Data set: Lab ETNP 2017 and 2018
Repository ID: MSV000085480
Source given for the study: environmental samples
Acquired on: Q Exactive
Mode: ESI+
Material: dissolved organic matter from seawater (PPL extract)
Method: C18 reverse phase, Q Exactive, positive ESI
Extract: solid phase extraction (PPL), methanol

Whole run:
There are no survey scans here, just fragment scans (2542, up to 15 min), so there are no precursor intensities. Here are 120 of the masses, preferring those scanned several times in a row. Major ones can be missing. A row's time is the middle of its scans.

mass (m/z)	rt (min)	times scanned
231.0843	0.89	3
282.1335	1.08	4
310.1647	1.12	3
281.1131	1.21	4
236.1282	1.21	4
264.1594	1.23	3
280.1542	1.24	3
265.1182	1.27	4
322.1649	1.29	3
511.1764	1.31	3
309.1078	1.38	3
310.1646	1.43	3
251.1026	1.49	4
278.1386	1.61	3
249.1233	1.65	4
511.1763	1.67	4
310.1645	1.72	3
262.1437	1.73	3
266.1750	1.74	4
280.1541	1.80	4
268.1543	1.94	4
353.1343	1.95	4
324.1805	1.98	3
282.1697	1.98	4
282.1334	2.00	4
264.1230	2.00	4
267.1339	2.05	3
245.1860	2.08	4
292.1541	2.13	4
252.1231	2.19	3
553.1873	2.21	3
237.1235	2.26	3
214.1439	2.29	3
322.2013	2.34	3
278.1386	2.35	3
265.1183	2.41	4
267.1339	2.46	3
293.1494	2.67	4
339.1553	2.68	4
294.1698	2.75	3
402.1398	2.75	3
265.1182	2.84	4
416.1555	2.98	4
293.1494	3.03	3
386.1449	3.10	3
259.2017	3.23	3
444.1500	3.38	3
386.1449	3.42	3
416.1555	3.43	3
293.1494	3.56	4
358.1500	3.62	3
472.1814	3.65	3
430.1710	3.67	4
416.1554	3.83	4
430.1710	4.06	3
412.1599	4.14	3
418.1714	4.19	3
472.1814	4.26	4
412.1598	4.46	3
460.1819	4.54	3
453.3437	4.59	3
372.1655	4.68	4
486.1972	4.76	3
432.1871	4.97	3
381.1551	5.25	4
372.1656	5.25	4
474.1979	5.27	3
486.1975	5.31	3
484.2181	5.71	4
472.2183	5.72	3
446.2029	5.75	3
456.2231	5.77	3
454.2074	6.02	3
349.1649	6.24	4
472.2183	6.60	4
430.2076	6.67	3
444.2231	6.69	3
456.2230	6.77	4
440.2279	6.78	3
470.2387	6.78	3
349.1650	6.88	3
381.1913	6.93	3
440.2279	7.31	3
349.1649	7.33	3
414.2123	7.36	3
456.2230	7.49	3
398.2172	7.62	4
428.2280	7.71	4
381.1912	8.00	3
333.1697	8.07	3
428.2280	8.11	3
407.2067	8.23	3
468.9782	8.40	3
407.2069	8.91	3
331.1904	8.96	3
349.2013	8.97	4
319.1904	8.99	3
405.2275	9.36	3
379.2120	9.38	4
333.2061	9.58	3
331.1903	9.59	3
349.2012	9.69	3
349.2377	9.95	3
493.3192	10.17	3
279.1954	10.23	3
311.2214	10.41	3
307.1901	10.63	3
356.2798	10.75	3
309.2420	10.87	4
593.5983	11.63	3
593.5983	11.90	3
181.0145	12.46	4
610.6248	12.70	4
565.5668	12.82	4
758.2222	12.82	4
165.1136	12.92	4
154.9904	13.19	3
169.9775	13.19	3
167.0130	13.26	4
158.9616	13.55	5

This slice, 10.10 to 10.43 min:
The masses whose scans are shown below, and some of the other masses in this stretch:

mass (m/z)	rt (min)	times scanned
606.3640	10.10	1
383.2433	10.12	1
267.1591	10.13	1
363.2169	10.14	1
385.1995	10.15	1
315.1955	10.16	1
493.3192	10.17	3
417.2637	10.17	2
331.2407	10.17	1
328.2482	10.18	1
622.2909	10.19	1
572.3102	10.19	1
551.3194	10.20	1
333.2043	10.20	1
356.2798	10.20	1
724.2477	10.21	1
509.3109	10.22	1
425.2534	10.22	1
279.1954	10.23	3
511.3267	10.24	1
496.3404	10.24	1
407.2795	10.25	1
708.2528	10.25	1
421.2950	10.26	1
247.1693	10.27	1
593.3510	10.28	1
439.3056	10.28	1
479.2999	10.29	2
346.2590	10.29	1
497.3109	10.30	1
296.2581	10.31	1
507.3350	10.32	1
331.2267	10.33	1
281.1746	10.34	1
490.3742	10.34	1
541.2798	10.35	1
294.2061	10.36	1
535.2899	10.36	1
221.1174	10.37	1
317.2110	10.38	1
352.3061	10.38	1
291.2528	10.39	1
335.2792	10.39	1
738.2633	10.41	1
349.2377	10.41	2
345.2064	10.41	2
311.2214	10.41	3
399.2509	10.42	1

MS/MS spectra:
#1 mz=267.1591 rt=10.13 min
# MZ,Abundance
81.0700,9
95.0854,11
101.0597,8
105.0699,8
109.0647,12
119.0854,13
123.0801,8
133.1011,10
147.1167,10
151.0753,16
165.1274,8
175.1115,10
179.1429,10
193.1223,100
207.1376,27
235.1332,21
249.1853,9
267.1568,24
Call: Composition C15H23O4+; not identified further. Confidence 1.00.
Fragment ions:
- 267.1568 C15H23O4+ (precursor)
- 235.1332 C14H19O3+ (CH4O lost)
- 207.1376 C13H19O2+ (C2H4O2 lost)
- 193.1223 C12H17O2+ (C3H6O2 lost)
- 179.1429 C12H19O+ (C3H4O3 lost)
- 175.1115 C12H15O+ (C3H8O3 lost)
- 165.1274 C11H17O+ (C4H6O3 lost)
- 151.0753 C9H11O2+ (C6H12O2 lost)
- 147.1167 C11H15+ (C4H8O4 lost)
- 133.1011 C10H13+ (C5H10O4 lost)
- 123.0801 C8H11O+ (C7H12O3 lost)
- 119.0854 C9H11+ (C6H12O4 lost)
- 109.0647 C7H9O+ (C8H14O3 lost)
- 105.0699 C8H9+ (C7H14O4 lost)
- 101.0597 C5H9O2+ (C10H14O2 lost)
- 95.0854 C7H11+ (C8H12O4 lost)
- 81.0700 C6H9+ (C9H14O4 lost)

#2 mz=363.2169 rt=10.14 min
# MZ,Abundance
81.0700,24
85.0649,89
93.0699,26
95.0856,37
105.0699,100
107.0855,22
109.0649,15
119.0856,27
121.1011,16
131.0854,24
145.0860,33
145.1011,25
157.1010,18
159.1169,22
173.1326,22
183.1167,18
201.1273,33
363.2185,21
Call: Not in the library, but it fragments like 7-hydroxy-1,4a-dimethyl-9-oxo-7-propan-2-yl-2,3,4,4b,5,6,10,10a-octahydrophenanthrene-1-carboxylic acid (CC(C)C1(O)C=C2C(=O)CC3C(C)(C(=O)O)CCCC3(C)C2CC1) offset by +27.9949 = +CO. Likely C21H30O5, observed as [M+H]+. Treat the relationship as a lead only.
Fragment ions:
- 363.2185 C21H31O5+ (precursor)
- 201.1273 C14H17O+ (C7H14O4 lost)
- 183.1167 C14H15+ (C7H16O5 lost)
- 173.1326 C13H17+ (C8H14O5 lost)
- 159.1169 C12H15+
- 157.1010 C12H13+
- 145.1011 C11H13+
- 131.0854 C10H11+
- 121.1011 C9H13+
- 119.0856 C9H11+
- 109.0649 C7H9O+
- 107.0855 C8H11+
- 105.0699 C8H9+
- 95.0856 C7H11+
- 93.0699 C7H9+
- 85.0649 C5H9O+
- 81.0700 C6H9+

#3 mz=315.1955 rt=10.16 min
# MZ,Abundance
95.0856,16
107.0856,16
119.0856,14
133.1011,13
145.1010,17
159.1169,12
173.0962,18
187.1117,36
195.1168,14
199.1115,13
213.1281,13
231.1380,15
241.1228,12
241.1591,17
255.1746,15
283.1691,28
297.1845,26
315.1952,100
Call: Level 3: related to the [M+H-2H2O]+ ion of 7-hydroxy-10-(hydroxymethyl)-4,8,11,15-tetramethylbicyclo[11.2.0]pentadeca-4,8,14-trien-6-one, CC1=CC(=O)C(O)C(C)=CC(CO)C(C)CC2C=C(C)C2CC1, with +O2 (+31.9898 Da). Ion formula C20H27O3+. The scaffold is a hypothesis.
Fragment ions:
- 315.1952 C20H27O3+ (precursor)
- 297.1845 C20H25O2+ (H2O lost)
- 241.1591 C17H21O+ (C3H6O2 lost)
- 241.1228 C16H17O2+ (C4H10O lost)
- 231.1380 C15H19O2+ (C5H8O lost)
- 213.1281 C15H17O+ (C5H10O2 lost)
- 199.1115 C14H15O+ (C6H12O2 lost)
- 195.1168 C15H15+ (C5H12O3 lost)
- 187.1117 C13H15O+ (C7H12O2 lost)
- 159.1169 C12H15+ (C8H12O3 lost)
- 145.1010 C11H13+ (C9H14O3 lost)
- 133.1011 C10H13+ (C10H14O3 lost)
- 119.0856 C9H11+ (C11H16O3 lost)
- 107.0856 C8H11+
- 95.0856 C7H11+

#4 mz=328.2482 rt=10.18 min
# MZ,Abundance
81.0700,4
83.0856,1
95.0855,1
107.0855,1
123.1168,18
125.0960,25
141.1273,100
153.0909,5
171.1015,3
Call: Composition C18H34NO4+; not identified further. Confidence 1.00.
Fragment ions:
- 153.0909 C9H13O2+ (C9H21NO2 lost)
- 141.1273 C9H17O+ (C9H17NO3 lost)
- 125.0960 C8H13O+
- 123.1168 C9H15+

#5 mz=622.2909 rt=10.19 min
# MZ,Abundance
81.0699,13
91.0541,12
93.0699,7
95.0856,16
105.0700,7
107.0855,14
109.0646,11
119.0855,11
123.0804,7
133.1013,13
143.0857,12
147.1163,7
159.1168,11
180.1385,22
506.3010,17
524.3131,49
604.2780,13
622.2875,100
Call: Best formula C28H49NO10P2 as [M+H]+; not identified further.
Fragment ions:
- 622.2875 C28H50NO10P2+ (precursor)
- 604.2780 C28H48NO9P2+ (H2O lost)
- 524.3131 C28H47NO6P+ (H3PO4 lost)
- 180.1385 C11H18NO+
- 159.1168 C12H15+
- 147.1163 C11H15+
- 143.0857 C11H11+
- 133.1013 C10H13+
- 123.0804 C8H11O+
- 119.0855 C9H11+
- 109.0646 C7H9O+
- 107.0855 C8H11+
- 105.0700 C8H9+
- 95.0856 C7H11+
- 93.0699 C7H9+
- 91.0541 C7H7+
- 81.0699 C6H9+

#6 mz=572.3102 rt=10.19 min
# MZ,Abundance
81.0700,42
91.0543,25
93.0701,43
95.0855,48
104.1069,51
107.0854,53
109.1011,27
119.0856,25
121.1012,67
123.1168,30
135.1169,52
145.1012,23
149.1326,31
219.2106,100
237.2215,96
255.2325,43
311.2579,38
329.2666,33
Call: Composition C25H50NO11S+; not identified further. Confidence 0.99. Class: Glycerolipids.
Fragment ions:
- 311.2579 C19H35O3+
- 255.2325 C16H31O2+
- 237.2215 C16H29O+
- 219.2106 C16H27+
- 149.1326 C11H17+
- 145.1012 C11H13+
- 135.1169 C10H15+
- 123.1168 C9H15+
- 121.1012 C9H13+
- 119.0856 C9H11+
- 109.1011 C8H13+
- 107.0854 C8H11+
- 95.0855 C7H11+
- 93.0701 C7H9+
- 91.0543 C7H7+
- 81.0700 C6H9+

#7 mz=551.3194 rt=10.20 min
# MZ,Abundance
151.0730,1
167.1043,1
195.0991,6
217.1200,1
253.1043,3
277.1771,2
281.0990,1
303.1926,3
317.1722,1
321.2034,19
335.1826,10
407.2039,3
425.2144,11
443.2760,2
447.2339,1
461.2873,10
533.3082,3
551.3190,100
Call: Likely formula C28H48O9 ([M+Na]+, ion C28H48NaO9+). Confidence 0.99.
Fragment ions:
- 551.3190 C28H48NaO9+ (precursor)
- 533.3082 C28H46NaO8+ (H2O lost)
- 461.2873 C25H42NaO6+ (C3H6O3 lost)
- 447.2339 C23H36NaO7+ (C5H12O2 lost)
- 443.2760 C25H40NaO5+ (C3H8O4 lost)
- 425.2144 C20H34NaO8+ (C8H14O lost)
- 407.2039 C20H32NaO7+ (C8H16O2 lost)
- 335.1826 C17H28NaO5+
- 321.2034 C17H30NaO4+
- 317.1722 C17H26NaO4+
- 303.1926 C17H28NaO3+
- 281.0990 C12H18NaO6+
- 277.1771 C15H26NaO3+
- 253.1043 C11H18NaO5+
- 217.1200 C12H18NaO2+
- 195.0991 C9H16NaO3+
- 167.1043 C8H16NaO2+
- 151.0730 C7H12NaO2+

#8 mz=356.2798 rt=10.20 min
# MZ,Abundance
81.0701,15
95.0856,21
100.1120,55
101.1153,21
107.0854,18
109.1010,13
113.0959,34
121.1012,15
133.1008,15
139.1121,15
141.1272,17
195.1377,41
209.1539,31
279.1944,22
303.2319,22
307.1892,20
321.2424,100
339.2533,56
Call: Composition C20H38NO4+; not identified further. Confidence 1.00.
Fragment ions:
- 339.2533 C20H35O4+ (NH3 lost)
- 321.2424 C20H33O3+ (H2O + NH3 lost)
- 303.2319 C20H31O2+ (2 H2O + NH3 lost)
- 209.1539 C13H21O2+ (C7H17NO2 lost)
- 195.1377 C12H19O2+ (C8H19NO2 lost)
- 141.1272 C9H17O+
- 139.1121 C9H15O+
- 133.1008 C10H13+
- 121.1012 C9H13+
- 113.0959 C7H13O+
- 109.1010 C8H13+
- 107.0854 C8H11+
- 95.0856 C7H11+
- 81.0701 C6H9+

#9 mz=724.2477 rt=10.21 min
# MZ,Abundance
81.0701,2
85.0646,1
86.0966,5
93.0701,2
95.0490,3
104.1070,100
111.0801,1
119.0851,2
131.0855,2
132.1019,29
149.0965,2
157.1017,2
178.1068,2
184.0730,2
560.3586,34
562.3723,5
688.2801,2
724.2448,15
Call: By mass alone: 132.1019 C6H14NO2+, 104.1070 C5H14NO+, 86.0966 C5H12N+.

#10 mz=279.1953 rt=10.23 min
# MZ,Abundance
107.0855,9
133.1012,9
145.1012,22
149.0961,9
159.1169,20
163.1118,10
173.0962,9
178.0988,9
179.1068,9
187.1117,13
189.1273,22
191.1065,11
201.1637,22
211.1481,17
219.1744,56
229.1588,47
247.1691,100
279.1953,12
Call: Composition C17H27O3+; not identified further. Confidence 1.00.
Fragment ions:
- 279.1953 C17H27O3+ (precursor)
- 247.1691 C16H23O2+ (CH4O lost)
- 229.1588 C16H21O+
- 219.1744 C15H23O+ (C2H4O2 lost)
- 211.1481 C16H19+
- 201.1637 C15H21+ (C2H6O3 lost)
- 191.1065 C12H15O2+ (C5H12O lost)
- 189.1273 C13H17O+ (C4H10O2 lost)
- 179.1068 C11H15O2+ (C6H12O lost)
- 163.1118 C11H15O+ (C6H12O2 lost)
- 159.1169 C12H15+ (C5H12O3 lost)
- 149.0961 C10H13O+ (C7H14O2 lost)
- 145.1012 C11H13+ (C6H14O3 lost)
- 133.1012 C10H13+ (C7H14O3 lost)
- 107.0855 C8H11+ (C9H16O3 lost)

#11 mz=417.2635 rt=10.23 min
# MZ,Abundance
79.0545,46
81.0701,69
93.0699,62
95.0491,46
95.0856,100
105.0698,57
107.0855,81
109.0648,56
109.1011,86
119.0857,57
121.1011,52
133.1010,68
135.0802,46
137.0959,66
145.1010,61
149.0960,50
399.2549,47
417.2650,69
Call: Composition C25H37O5+; not identified further. Confidence 1.00.
Fragment ions:
- 417.2650 C25H37O5+ (precursor)
- 149.0960 C10H13O+
- 145.1010 C11H13+
- 137.0959 C9H13O+
- 135.0802 C9H11O+
- 133.1010 C10H13+
- 121.1011 C9H13+
- 119.0857 C9H11+
- 109.1011 C8H13+
- 109.0648 C7H9O+
- 107.0855 C8H11+
- 105.0698 C8H9+
- 95.0856 C7H11+
- 95.0491 C6H7O+
- 93.0699 C7H9+
- 81.0701 C6H9+
- 79.0545 C6H7+

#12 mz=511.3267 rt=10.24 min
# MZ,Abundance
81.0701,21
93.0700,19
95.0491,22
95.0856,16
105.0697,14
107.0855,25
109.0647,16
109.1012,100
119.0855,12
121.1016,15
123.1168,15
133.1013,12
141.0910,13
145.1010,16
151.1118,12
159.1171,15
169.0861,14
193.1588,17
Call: Composition C28H47O8+; not identified further. Confidence 0.99.
Fragment ions:
- 193.1588 C13H21O+
- 169.0861 C9H13O3+
- 159.1171 C12H15+
- 151.1118 C10H15O+
- 145.1010 C11H13+
- 141.0910 C8H13O2+
- 133.1013 C10H13+
- 123.1168 C9H15+
- 121.1016 C9H13+
- 119.0855 C9H11+
- 109.1012 C8H13+
- 109.0647 C7H9O+
- 107.0855 C8H11+
- 105.0697 C8H9+
- 95.0856 C7H11+
- 95.0491 C6H7O+
- 93.0700 C7H9+
- 81.0701 C6H9+

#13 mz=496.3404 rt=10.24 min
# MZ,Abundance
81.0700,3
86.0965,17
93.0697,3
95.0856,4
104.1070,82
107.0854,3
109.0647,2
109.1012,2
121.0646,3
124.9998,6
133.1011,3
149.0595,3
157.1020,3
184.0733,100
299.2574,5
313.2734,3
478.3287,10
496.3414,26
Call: lysophosphatidylcholine; LPC 16:0; C24H50NO7P; [M+H]+. Branching and the place of the chain on the backbone are not determined.
Fragment ions:
- 496.3414 C24H51NO7P+ (precursor)
- 478.3287 C24H49NO6P+ (H2O lost)
- 299.2574 C18H35O3+ (C6H16NO4P lost)
- 184.0733 C5H15NO4P+
- 124.9998 C2H6O4P+
- 104.1070 C5H14NO+
- 95.0856 C7H11+
- 86.0965 C5H12N+

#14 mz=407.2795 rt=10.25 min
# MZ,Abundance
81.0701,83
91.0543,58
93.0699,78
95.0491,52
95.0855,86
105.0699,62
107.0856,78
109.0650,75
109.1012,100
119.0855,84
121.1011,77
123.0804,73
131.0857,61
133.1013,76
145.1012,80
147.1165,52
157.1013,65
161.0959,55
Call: Likely formula C24H38O5 ([M+H]+, ion C24H39O5+). Confidence 0.83.
Fragment ions:
- 161.0959 C11H13O+
- 157.1013 C12H13+
- 147.1165 C11H15+
- 145.1012 C11H13+
- 133.1013 C10H13+
- 131.0857 C10H11+
- 123.0804 C8H11O+
- 121.1011 C9H13+
- 119.0855 C9H11+
- 109.1012 C8H13+
- 109.0650 C7H9O+
- 107.0856 C8H11+
- 105.0699 C8H9+
- 95.0855 C7H11+
- 95.0491 C6H7O+
- 93.0699 C7H9+
- 91.0543 C7H7+
- 81.0701 C6H9+

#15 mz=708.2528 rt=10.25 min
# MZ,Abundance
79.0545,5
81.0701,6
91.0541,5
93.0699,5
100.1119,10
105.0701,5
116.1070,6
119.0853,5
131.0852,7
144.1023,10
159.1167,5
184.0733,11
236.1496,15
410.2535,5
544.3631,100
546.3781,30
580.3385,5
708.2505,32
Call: By mass alone: 144.1023 C7H14NO2+, 131.0852 C10H11+, 116.1070 C6H14NO+, 100.1119 C6H14N+, 91.0541 C7H7+, 81.0701 C6H9+, 79.0545 C6H7+.

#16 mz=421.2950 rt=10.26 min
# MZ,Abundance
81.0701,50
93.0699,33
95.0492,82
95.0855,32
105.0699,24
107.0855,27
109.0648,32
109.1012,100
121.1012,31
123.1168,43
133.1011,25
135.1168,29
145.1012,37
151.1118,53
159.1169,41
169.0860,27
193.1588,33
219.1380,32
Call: Composition C25H41O5+; not identified further. Confidence 1.00.
Fragment ions:
- 219.1380 C14H19O2+
- 193.1588 C13H21O+
- 169.0860 C9H13O3+
- 159.1169 C12H15+
- 151.1118 C10H15O+
- 145.1012 C11H13+
- 135.1168 C10H15+
- 133.1011 C10H13+
- 123.1168 C9H15+
- 121.1012 C9H13+
- 109.1012 C8H13+
- 109.0648 C7H9O+
- 107.0855 C8H11+
- 105.0699 C8H9+
- 95.0855 C7H11+
- 95.0492 C6H7O+
- 93.0699 C7H9+
- 81.0701 C6H9+

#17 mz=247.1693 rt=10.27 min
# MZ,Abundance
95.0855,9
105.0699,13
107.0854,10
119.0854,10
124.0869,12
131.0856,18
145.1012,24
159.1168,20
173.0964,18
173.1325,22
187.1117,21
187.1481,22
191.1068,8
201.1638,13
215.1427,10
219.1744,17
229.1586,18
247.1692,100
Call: Composition C16H23O2+; not identified further. Confidence 1.00.
Fragment ions:
- 247.1692 C16H23O2+ (precursor)
- 229.1586 C16H21O+ (H2O lost)
- 219.1744 C15H23O+ (CO lost)
- 215.1427 C15H19O+ (CH4O lost)
- 201.1638 C15H21+ (CH2O2 lost)
- 191.1068 C12H15O2+ (C4H8 lost)
- 187.1481 C14H19+ (C2H4O2 lost)
- 187.1117 C13H15O+ (C3H8O lost)
- 173.1325 C13H17+ (C3H6O2 lost)
- 173.0964 C12H13O+ (C4H10O lost)
- 159.1168 C12H15+ (C4H8O2 lost)
- 145.1012 C11H13+ (C5H10O2 lost)
- 131.0856 C10H11+ (C6H12O2 lost)
- 119.0854 C9H11+ (C7H12O2 lost)
- 107.0854 C8H11+ (C8H12O2 lost)
- 105.0699 C8H9+ (C8H14O2 lost)
- 95.0855 C7H11+ (C9H12O2 lost)

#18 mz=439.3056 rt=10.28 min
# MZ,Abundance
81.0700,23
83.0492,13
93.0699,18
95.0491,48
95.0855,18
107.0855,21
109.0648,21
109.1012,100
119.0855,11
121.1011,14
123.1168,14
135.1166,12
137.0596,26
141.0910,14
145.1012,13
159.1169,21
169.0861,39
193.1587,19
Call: Composition C25H43O6+; not identified further. Confidence 0.99.
Fragment ions:
- 193.1587 C13H21O+
- 169.0861 C9H13O3+
- 159.1169 C12H15+
- 145.1012 C11H13+
- 141.0910 C8H13O2+
- 137.0596 C8H9O2+
- 135.1166 C10H15+
- 123.1168 C9H15+
- 121.1011 C9H13+
- 119.0855 C9H11+
- 109.1012 C8H13+
- 109.0648 C7H9O+
- 107.0855 C8H11+
- 95.0855 C7H11+
- 95.0491 C6H7O+
- 93.0699 C7H9+
- 83.0492 C5H7O+
- 81.0700 C6H9+

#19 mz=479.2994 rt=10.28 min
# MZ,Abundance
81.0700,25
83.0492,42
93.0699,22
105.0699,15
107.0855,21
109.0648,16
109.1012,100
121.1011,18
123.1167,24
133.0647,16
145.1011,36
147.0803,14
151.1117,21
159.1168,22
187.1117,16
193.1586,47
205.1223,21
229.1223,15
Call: Composition C27H43O7+; not identified further. Confidence 1.00.
Fragment ions:
- 229.1223 C15H17O2+
- 205.1223 C13H17O2+
- 193.1586 C13H21O+
- 187.1117 C13H15O+
- 159.1168 C12H15+
- 151.1117 C10H15O+
- 147.0803 C10H11O+
- 145.1011 C11H13+
- 133.0647 C9H9O+
- 123.1167 C9H15+
- 121.1011 C9H13+
- 109.1012 C8H13+
- 109.0648 C7H9O+
- 107.0855 C8H11+
- 105.0699 C8H9+
- 93.0699 C7H9+
- 83.0492 C5H7O+
- 81.0700 C6H9+

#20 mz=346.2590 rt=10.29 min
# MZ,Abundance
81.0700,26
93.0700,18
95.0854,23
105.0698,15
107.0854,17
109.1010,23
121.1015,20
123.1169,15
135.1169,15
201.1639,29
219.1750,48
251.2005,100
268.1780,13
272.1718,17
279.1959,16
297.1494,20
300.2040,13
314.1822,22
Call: Likely formula C18H32O5 ([M+NH4]+, ion C18H36NO5+). Confidence 0.97.
Fragment ions:
- 279.1959 C17H27O3+
- 251.2005 C16H27O2+
- 219.1750 C15H23O+
- 201.1639 C15H21+
- 135.1169 C10H15+
- 123.1169 C9H15+
- 121.1015 C9H13+
- 109.1010 C8H13+
- 107.0854 C8H11+
- 105.0698 C8H9+
- 95.0854 C7H11+
- 93.0700 C7H9+
- 81.0700 C6H9+

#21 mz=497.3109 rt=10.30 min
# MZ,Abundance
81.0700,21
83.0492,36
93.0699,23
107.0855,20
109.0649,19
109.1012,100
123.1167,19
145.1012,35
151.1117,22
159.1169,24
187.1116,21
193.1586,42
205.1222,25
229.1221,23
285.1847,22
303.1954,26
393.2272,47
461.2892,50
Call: Composition C27H45O8+; not identified further. Confidence 0.98.
Fragment ions:
- 461.2892 C27H41O6+ (2 H2O lost)
- 393.2272 C22H33O6+ (C5H12O2 lost)
- 303.1954 C19H27O3+ (C8H18O5 lost)
- 229.1221 C15H17O2+
- 205.1222 C13H17O2+
- 193.1586 C13H21O+
- 187.1116 C13H15O+
- 159.1169 C12H15+
- 151.1117 C10H15O+
- 145.1012 C11H13+
- 123.1167 C9H15+
- 109.1012 C8H13+
- 109.0649 C7H9O+
- 107.0855 C8H11+
- 93.0699 C7H9+
- 83.0492 C5H7O+
- 81.0700 C6H9+

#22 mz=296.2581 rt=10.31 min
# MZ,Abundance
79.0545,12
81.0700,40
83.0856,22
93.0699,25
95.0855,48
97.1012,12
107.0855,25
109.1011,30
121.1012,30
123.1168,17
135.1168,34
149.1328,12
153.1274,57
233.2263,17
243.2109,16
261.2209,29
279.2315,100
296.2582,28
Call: Composition C18H34NO2+; not identified further. Confidence 1.00.
Fragment ions:
- 296.2582 C18H34NO2+ (precursor)
- 279.2315 C18H31O2+ (NH3 lost)
- 261.2209 C18H29O+ (H2O + NH3 lost)
- 243.2109 C18H27+ (2 H2O + NH3 lost)
- 233.2263 C17H29+ (CH5NO2 lost)
- 153.1274 C10H17O+ (C8H17NO lost)
- 149.1328 C11H17+ (C7H17NO2 lost)
- 135.1168 C10H15+ (C8H19NO2 lost)
- 123.1168 C9H15+ (C9H19NO2 lost)
- 121.1012 C9H13+ (C9H21NO2 lost)
- 109.1011 C8H13+ (C10H21NO2 lost)
- 107.0855 C8H11+ (C10H23NO2 lost)
- 97.1012 C7H13+ (C11H21NO2 lost)
- 95.0855 C7H11+
- 93.0699 C7H9+
- 83.0856 C6H11+
- 81.0700 C6H9+
- 79.0545 C6H7+

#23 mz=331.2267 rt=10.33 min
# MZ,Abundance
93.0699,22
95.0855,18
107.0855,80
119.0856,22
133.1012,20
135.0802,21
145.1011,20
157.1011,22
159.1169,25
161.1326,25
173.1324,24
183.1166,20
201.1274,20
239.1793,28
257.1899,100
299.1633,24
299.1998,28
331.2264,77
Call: Composition C21H31O3+; not identified further. Confidence 1.00.
Fragment ions:
- 331.2264 C21H31O3+ (precursor)
- 299.1998 C20H27O2+ (CH4O lost)
- 257.1899 C18H25O+ (C3H6O2 lost)
- 239.1793 C18H23+ (C3H8O3 lost)
- 201.1274 C14H17O+ (C7H14O2 lost)
- 183.1166 C14H15+ (C7H16O3 lost)
- 173.1324 C13H17+ (C8H14O3 lost)
- 161.1326 C12H17+ (C9H14O3 lost)
- 159.1169 C12H15+ (C9H16O3 lost)
- 157.1011 C12H13+ (C9H18O3 lost)
- 145.1011 C11H13+ (C10H18O3 lost)
- 135.0802 C9H11O+ (C12H20O2 lost)
- 133.1012 C10H13+ (C11H18O3 lost)
- 119.0856 C9H11+
- 107.0855 C8H11+
- 95.0855 C7H11+
- 93.0699 C7H9+

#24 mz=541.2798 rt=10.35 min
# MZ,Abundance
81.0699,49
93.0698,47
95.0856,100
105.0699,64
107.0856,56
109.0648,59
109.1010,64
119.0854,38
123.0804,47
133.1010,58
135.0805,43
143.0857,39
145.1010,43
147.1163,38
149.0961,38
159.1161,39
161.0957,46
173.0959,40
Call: Tentative composition C31H41O8+. Confidence 0.84.
Fragment ions:
- 173.0959 C12H13O+
- 161.0957 C11H13O+
- 159.1161 C12H15+
- 149.0961 C10H13O+
- 147.1163 C11H15+
- 145.1010 C11H13+
- 143.0857 C11H11+
- 135.0805 C9H11O+
- 133.1010 C10H13+
- 123.0804 C8H11O+
- 119.0854 C9H11+
- 109.1010 C8H13+
- 109.0648 C7H9O+
- 107.0856 C8H11+
- 105.0699 C8H9+
- 95.0856 C7H11+
- 93.0698 C7H9+
- 81.0699 C6H9+

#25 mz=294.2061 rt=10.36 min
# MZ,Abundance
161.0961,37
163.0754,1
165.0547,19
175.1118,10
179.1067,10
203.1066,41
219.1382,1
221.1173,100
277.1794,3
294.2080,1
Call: Composition C17H28NO3+; not identified further. Confidence 1.00.
Fragment ions:
- 294.2080 C17H28NO3+ (precursor)
- 221.1173 C13H17O3+ (C4H11N lost)
- 179.1067 C11H15O2+ (C6H13NO lost)
- 175.1118 C12H15O+ (C5H13NO2 lost)
- 165.0547 C9H9O3+ (C8H19N lost)
- 161.0961 C11H13O+ (C6H15NO2 lost)

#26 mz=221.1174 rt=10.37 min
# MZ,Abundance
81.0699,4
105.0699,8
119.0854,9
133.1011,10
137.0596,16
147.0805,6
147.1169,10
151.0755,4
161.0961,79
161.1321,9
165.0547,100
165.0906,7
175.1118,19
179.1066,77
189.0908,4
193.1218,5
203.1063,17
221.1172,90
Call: Composition C13H17O3+; not identified further. Confidence 1.00.
Fragment ions:
- 221.1172 C13H17O3+ (precursor)
- 203.1063 C13H15O2+ (H2O lost)
- 193.1218 C12H17O2+ (CO lost)
- 179.1066 C11H15O2+ (C2H2O lost)
- 175.1118 C12H15O+ (CH2O2 lost)
- 165.0906 C10H13O2+ (C3H4O lost)
- 165.0547 C9H9O3+ (C4H8 lost)
- 161.0961 C11H13O+ (C2H4O2 lost)
- 151.0755 C9H11O2+ (C4H6O lost)
- 147.1169 C11H15+ (C2H2O3 lost)
- 147.0805 C10H11O+ (C3H6O2 lost)
- 137.0596 C8H9O2+ (C5H8O lost)
- 133.1011 C10H13+ (C3H4O3 lost)
- 119.0854 C9H11+ (C4H6O3 lost)
- 105.0699 C8H9+ (C5H8O3 lost)

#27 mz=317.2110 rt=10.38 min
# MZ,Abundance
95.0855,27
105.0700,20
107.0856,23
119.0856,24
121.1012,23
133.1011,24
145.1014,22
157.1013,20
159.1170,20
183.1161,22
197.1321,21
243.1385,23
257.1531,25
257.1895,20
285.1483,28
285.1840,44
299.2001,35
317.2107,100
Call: Composition C20H29O3+; not identified further. Confidence 0.99.
Fragment ions:
- 317.2107 C20H29O3+ (precursor)
- 299.2001 C20H27O2+ (H2O lost)
- 285.1840 C19H25O2+ (CH4O lost)
- 257.1895 C18H25O+ (C2H4O2 lost)
- 257.1531 C17H21O2+ (C3H8O lost)
- 243.1385 C16H19O2+ (C4H10O lost)
- 197.1321 C15H17+ (C5H12O3 lost)
- 183.1161 C14H15+ (C6H14O3 lost)
- 159.1170 C12H15+ (C8H14O3 lost)
- 157.1013 C12H13+ (C8H16O3 lost)
- 145.1014 C11H13+ (C9H16O3 lost)
- 133.1011 C10H13+ (C10H16O3 lost)
- 121.1012 C9H13+ (C11H16O3 lost)
- 119.0856 C9H11+ (C11H18O3 lost)
- 107.0856 C8H11+
- 105.0700 C8H9+
- 95.0855 C7H11+

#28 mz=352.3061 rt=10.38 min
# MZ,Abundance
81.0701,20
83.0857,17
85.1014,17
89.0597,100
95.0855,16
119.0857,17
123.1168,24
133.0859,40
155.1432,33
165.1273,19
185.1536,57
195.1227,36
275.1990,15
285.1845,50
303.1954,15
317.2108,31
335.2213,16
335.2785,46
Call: Likely formula C18H38O5 ([M+NH4]+, ion C18H42NO5+). Confidence 0.92. Class: Organooxygen compounds.
Chance of each structure for C18H38O5 [M+NH4]+:
- 2-[2-[2-(2-decoxyethoxy)ethoxy]ethoxy]ethanol, CCCCCCCCCCOCCOCCOCCOCCO, p=0.10
- none of these, p=0.90
Fragment ions:
- 335.2785 C18H39O5+ (NH3 lost)
- 195.1227 C8H19O5+ (C10H23N lost)
- 185.1536 C11H21O2+
- 165.1273 C11H17O+
- 155.1432 C10H19O+
- 123.1168 C9H15+
- 119.0857 C9H11+
- 95.0855 C7H11+
- 85.1014 C6H13+
- 83.0857 C6H11+
- 81.0701 C6H9+

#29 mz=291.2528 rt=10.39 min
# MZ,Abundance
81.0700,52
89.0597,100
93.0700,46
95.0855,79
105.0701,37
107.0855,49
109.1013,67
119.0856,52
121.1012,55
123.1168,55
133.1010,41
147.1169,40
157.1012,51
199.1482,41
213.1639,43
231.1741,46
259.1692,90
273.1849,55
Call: [M+H]+ of C16H34O4; a weak lead is 2-[2-(2-decoxyethoxy)ethoxy]ethanol, CCCCCCCCCCOCCOCCOCCO or something close to it.

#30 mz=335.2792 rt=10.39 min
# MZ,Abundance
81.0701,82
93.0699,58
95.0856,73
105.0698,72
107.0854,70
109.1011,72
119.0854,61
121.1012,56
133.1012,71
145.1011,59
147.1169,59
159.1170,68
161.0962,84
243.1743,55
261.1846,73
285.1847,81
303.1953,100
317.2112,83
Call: Comes out with scan 28, and together they fit one molecule, C18H38O5, as [M+NH4]+ there and [M+H]+ here. The ion is then C18H39O5+.
Fragment ions:
- 159.1170 C12H15+
- 147.1169 C11H15+
- 145.1011 C11H13+
- 133.1012 C10H13+
- 121.1012 C9H13+
- 119.0854 C9H11+
- 109.1011 C8H13+
- 107.0854 C8H11+
- 105.0698 C8H9+
- 95.0856 C7H11+
- 93.0699 C7H9+
- 81.0701 C6H9+

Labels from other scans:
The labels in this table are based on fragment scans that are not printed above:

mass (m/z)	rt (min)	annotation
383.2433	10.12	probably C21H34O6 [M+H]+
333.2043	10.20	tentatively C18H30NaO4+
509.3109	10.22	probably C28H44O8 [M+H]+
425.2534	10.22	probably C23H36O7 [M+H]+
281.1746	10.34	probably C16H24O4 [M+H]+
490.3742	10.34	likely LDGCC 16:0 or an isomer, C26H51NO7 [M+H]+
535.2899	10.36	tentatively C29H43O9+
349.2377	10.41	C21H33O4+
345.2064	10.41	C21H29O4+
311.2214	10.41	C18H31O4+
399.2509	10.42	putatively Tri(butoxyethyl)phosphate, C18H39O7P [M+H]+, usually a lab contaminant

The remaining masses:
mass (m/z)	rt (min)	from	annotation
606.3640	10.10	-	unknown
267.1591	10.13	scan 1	C15H23O4+
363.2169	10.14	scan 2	probably C21H30O5 [M+H]+
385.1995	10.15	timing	probably [M+Na]+ of the molecule that gives 363.2169 (C21H30O5)
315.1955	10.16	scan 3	C20H27O3+
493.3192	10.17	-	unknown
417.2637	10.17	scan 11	C25H37O5+
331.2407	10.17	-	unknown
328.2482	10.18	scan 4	C18H34NO4+
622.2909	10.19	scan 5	probably C28H49NO10P2 [M+H]+
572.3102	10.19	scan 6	C25H50NO11S+
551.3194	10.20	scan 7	probably C28H48O9 [M+Na]+
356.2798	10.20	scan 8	C20H38NO4+
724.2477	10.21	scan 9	unknown
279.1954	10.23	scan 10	C17H27O3+
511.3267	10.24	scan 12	C28H47O8+
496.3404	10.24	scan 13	LPC 16:0, C24H50NO7P [M+H]+
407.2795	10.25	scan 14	probably C24H38O5 [M+H]+
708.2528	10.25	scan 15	unknown
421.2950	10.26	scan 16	C25H41O5+
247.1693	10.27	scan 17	C16H23O2+
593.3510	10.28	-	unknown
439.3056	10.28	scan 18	C25H43O6+
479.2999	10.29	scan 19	C27H43O7+
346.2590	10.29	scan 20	probably C18H32O5 [M+NH4]+
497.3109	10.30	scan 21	C27H45O8+
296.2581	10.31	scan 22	C18H34NO2+
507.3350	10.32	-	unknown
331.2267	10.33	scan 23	C21H31O3+
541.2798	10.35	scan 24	tentatively C31H41O8+
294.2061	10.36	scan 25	C17H28NO3+
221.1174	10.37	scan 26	C13H17O3+
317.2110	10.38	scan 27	C20H29O3+
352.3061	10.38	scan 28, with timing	probably [M+NH4]+ of the molecule that gives 335.2792 (C18H38O5)
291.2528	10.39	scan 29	tentatively 2-[2-(2-decoxyethoxy)ethoxy]ethanol or an isomer, C16H34O4 [M+H]+, usually a lab contaminant
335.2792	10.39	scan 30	probably C18H38O5 [M+H]+
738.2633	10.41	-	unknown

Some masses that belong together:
- At 10.14 min, 2 masses probably come from one molecule, C21H30O5: 363.2169 [M+H]+ and 385.1995 [M+Na]+.
- At 10.39 min, 2 masses probably come from one molecule, C18H38O5: 335.2792 [M+H]+ and 352.3061 [M+NH4]+.